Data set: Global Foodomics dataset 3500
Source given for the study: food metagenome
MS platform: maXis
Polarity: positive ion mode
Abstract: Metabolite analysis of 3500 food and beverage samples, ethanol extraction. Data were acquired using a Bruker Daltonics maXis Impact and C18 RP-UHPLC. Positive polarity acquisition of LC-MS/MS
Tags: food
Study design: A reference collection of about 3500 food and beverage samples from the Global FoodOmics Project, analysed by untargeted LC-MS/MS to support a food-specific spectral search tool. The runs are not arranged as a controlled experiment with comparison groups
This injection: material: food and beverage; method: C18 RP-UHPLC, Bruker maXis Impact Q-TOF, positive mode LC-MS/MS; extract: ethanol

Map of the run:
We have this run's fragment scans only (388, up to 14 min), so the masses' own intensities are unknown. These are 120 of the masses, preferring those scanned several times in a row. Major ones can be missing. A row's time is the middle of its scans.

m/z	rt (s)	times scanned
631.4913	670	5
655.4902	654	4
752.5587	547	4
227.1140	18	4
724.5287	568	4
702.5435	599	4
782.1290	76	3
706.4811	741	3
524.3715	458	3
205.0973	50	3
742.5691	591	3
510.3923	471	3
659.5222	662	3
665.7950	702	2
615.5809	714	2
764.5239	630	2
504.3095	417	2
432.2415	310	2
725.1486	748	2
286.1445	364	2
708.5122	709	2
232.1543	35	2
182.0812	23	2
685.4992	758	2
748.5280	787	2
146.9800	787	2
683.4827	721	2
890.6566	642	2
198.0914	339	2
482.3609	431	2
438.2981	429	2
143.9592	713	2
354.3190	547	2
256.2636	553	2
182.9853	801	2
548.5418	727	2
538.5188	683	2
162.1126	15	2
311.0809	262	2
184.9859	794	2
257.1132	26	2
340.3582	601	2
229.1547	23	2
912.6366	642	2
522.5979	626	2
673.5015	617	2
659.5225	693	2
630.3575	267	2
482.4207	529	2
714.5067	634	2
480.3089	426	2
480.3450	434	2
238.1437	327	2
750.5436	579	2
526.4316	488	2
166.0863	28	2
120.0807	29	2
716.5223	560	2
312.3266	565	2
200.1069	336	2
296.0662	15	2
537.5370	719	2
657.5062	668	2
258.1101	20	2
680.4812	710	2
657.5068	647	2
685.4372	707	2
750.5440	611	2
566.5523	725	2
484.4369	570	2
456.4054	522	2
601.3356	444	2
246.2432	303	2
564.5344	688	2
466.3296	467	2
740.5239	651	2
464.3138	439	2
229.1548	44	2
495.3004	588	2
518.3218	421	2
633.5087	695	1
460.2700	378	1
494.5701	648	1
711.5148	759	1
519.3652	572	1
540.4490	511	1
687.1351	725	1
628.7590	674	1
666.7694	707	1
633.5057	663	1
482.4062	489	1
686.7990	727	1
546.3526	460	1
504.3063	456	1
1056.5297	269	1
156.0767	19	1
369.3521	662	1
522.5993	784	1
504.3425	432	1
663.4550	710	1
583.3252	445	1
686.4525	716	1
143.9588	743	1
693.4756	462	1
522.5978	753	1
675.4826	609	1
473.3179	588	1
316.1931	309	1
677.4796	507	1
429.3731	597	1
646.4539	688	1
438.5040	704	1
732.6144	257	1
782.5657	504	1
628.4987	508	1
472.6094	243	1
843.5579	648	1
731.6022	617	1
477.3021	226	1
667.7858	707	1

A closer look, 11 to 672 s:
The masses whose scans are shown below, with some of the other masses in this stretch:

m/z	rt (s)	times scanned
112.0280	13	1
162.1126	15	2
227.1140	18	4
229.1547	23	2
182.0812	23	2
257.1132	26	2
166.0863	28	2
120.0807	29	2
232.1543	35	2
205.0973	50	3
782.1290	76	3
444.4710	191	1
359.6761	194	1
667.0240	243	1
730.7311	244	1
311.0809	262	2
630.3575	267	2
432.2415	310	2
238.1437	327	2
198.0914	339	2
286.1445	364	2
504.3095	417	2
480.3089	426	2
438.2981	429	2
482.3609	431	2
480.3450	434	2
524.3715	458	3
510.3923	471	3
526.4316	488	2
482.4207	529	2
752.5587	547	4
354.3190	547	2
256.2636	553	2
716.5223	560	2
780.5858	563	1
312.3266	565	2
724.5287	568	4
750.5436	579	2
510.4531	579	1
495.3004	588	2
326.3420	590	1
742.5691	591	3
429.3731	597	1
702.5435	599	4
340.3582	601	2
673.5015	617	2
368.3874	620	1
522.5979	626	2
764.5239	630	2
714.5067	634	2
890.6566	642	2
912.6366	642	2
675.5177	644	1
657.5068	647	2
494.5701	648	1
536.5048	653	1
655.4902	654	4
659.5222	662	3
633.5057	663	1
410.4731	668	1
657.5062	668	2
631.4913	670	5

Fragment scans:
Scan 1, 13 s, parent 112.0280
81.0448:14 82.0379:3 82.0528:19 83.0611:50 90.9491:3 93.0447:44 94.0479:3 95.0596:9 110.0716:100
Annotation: No confident formula. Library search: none.

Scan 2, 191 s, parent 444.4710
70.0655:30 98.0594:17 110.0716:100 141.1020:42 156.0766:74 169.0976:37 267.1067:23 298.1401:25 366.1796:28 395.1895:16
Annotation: Low-mass fragments fit 156.0766 C6H10N3O2+, 70.0655 C4H8N+. Commonly read as 70.0655 (proline immonium), though other structures fit. No confident formula. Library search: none.

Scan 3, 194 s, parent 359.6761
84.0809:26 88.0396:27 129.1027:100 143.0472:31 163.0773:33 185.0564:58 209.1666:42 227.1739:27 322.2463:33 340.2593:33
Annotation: Low-mass fragments fit 129.1027 C6H13N2O+, 88.0396 C3H6NO2+, 84.0809 C5H10N+. Commonly read as 84.0809 (lysine or pipecolate immonium), though other structures fit. No confident formula. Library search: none.

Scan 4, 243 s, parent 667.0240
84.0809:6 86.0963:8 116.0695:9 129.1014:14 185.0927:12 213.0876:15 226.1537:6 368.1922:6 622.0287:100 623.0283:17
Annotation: Low-mass fragments fit 86.0963 C5H12N+, 84.0809 C5H10N+. No confident formula. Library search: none.

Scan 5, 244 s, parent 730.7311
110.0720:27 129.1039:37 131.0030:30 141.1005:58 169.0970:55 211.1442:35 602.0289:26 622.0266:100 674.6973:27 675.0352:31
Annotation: No confident formula. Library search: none.

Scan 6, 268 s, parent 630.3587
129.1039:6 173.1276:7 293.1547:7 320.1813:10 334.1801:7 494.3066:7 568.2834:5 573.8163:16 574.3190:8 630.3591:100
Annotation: No confident formula. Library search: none.

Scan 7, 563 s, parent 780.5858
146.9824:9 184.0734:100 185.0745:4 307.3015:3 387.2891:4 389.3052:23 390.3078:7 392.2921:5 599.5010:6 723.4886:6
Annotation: Ion formula probably C43H84NNaO7P+. This scan alone may not settle the call. Estimated probability 0.84.
Annotated peaks:
146.9824 C2H5NaO4P+
389.3052 C25H41O3+
599.5010 C37H68NaO4+

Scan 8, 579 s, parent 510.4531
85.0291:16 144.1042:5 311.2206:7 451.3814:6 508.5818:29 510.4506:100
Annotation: Ion formula probably C31H60NO4+.

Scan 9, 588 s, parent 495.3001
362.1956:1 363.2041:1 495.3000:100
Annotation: Ion formula probably C33H39N2O2+. This scan alone may not settle the call.

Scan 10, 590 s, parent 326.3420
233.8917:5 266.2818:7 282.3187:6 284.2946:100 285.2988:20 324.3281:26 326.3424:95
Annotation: Ion C21H44NO+, likely [M+H]+ of C21H43NO; structure open. This scan alone may not settle the call. Estimated probability 0.82.
Annotated peaks:
284.2946 C18H38NO+
326.3424 C21H44NO+ precursor

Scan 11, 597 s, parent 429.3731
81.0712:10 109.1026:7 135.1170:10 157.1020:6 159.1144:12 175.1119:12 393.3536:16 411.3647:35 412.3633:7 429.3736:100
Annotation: Composition C29H49O2+; not identified further.

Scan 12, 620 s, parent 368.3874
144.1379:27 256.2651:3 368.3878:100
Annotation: Composition C24H50NO+; not identified further. This scan alone may not settle the call. Estimated probability 0.96.
Annotated peaks:
144.1379 C8H18NO+
368.3878 C24H50NO+ precursor
Structure candidates, most likely first:
cethexonium, CCCCCCCCCCCCCCCC[N+](C)(C)C1CCCCC1O as [M]+, p=6%
N-hexadecyloctanamide, CCCCCCCCCCCCCCCCNC(=O)CCCCCCC as [M+H]+, p=5%
something else, p=89%

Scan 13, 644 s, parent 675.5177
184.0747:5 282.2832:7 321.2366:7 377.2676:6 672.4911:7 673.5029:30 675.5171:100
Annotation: Ion formula probably C39H72NaO7+. This scan alone may not settle the call.

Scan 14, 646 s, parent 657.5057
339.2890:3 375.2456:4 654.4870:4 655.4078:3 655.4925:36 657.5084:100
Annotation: Composition C39H70NaO6+; not identified further.

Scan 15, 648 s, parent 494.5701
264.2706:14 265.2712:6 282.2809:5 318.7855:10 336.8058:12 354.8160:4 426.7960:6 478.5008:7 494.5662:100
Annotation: Reads as inorganic or metal-containing ion. Estimated probability 0.65.

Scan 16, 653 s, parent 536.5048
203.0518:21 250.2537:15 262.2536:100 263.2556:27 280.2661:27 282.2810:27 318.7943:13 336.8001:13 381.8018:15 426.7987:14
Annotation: Ion formula probably C34H66NO3+. This scan alone may not settle the call.

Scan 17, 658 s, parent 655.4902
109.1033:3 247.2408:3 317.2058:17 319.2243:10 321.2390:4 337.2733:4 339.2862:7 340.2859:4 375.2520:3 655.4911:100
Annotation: Ion formula probably C39H68NaO6+. Estimated probability 0.79.
Annotated peaks:
319.2243 C18H32NaO3+
321.2390 C18H34NaO3+
337.2733 C21H37O3+
339.2862 C19H40NaO3+
655.4911 C39H68NaO6+ precursor

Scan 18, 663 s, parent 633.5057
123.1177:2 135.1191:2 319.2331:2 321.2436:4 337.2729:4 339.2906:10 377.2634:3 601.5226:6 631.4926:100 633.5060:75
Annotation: Ion formula probably C37H70NaO6+.

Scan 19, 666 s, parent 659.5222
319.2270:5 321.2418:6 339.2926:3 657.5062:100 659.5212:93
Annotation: Composition C39H72NaO6+; not identified further.

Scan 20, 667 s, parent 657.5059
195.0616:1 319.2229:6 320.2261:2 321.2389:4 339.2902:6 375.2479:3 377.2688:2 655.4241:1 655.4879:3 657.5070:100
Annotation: Composition C39H70NaO6+; not identified further.

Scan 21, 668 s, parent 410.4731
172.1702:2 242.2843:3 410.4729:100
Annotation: Ion formula probably C28H60N+. This scan alone may not settle the call. Estimated probability 0.76.
Annotated peaks:
242.2843 C16H36N+
410.4729 C28H60N+ precursor

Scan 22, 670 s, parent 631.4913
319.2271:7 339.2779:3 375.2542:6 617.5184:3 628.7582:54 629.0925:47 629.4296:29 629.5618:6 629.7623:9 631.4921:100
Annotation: Ion formula probably C37H68NaO6+. Much of the strong signal is not assigned to this ion.

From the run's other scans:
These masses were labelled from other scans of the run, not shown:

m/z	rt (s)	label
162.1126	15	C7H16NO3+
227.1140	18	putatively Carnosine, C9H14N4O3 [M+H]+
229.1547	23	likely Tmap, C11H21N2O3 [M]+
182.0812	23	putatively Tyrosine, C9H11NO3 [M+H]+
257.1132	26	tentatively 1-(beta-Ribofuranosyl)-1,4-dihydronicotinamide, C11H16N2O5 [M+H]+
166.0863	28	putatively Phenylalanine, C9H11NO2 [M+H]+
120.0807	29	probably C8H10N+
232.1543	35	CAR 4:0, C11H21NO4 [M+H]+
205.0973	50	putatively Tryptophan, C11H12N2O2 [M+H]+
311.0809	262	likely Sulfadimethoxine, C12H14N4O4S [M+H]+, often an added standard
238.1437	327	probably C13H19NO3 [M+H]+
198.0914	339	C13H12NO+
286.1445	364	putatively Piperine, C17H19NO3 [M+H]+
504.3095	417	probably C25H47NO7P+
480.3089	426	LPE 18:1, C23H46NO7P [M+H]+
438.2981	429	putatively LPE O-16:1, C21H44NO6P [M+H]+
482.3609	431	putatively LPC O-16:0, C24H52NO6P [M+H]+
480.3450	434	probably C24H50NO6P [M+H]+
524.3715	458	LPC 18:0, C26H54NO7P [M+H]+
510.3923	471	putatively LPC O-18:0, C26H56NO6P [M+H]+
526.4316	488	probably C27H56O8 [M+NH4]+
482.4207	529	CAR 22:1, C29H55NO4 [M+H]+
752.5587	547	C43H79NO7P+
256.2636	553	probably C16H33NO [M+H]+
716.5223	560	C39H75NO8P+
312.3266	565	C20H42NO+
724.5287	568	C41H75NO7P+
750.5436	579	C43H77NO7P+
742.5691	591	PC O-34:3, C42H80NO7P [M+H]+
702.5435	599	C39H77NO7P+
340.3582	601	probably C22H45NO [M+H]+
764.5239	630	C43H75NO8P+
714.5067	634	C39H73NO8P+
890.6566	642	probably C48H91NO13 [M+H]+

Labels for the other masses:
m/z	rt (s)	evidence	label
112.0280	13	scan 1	no label
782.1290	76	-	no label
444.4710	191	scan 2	no label
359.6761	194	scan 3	no label
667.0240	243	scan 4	no label
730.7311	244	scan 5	no label
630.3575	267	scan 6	no label
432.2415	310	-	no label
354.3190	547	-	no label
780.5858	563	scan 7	tentatively C43H84NNaO7P+
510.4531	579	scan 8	tentatively C31H60NO4+
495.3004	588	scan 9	tentatively C33H39N2O2+
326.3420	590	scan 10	probably C21H43NO [M+H]+
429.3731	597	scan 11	probably C29H49O2+
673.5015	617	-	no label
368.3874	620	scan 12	probably C24H50NO+
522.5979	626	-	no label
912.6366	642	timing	probably [M+Na]+ of the molecule that gives 890.6566 (C48H91NO13)
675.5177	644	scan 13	tentatively C39H72NaO7+
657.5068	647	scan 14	probably C39H70NaO6+
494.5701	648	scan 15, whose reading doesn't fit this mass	no label
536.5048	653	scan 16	tentatively C34H66NO3+
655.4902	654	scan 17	tentatively C39H68NaO6+
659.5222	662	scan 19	probably C39H72NaO6+
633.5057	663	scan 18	tentatively C37H70NaO6+
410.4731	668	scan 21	tentatively C28H60N+
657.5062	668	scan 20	probably C39H70NaO6+
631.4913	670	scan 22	tentatively C37H68NaO6+ (the spectrum may be mixed)

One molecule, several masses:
- At 642 s, 2 masses probably come from one molecule, C48H91NO13: 890.6566 [M+H]+ and 912.6366 [M+Na]+.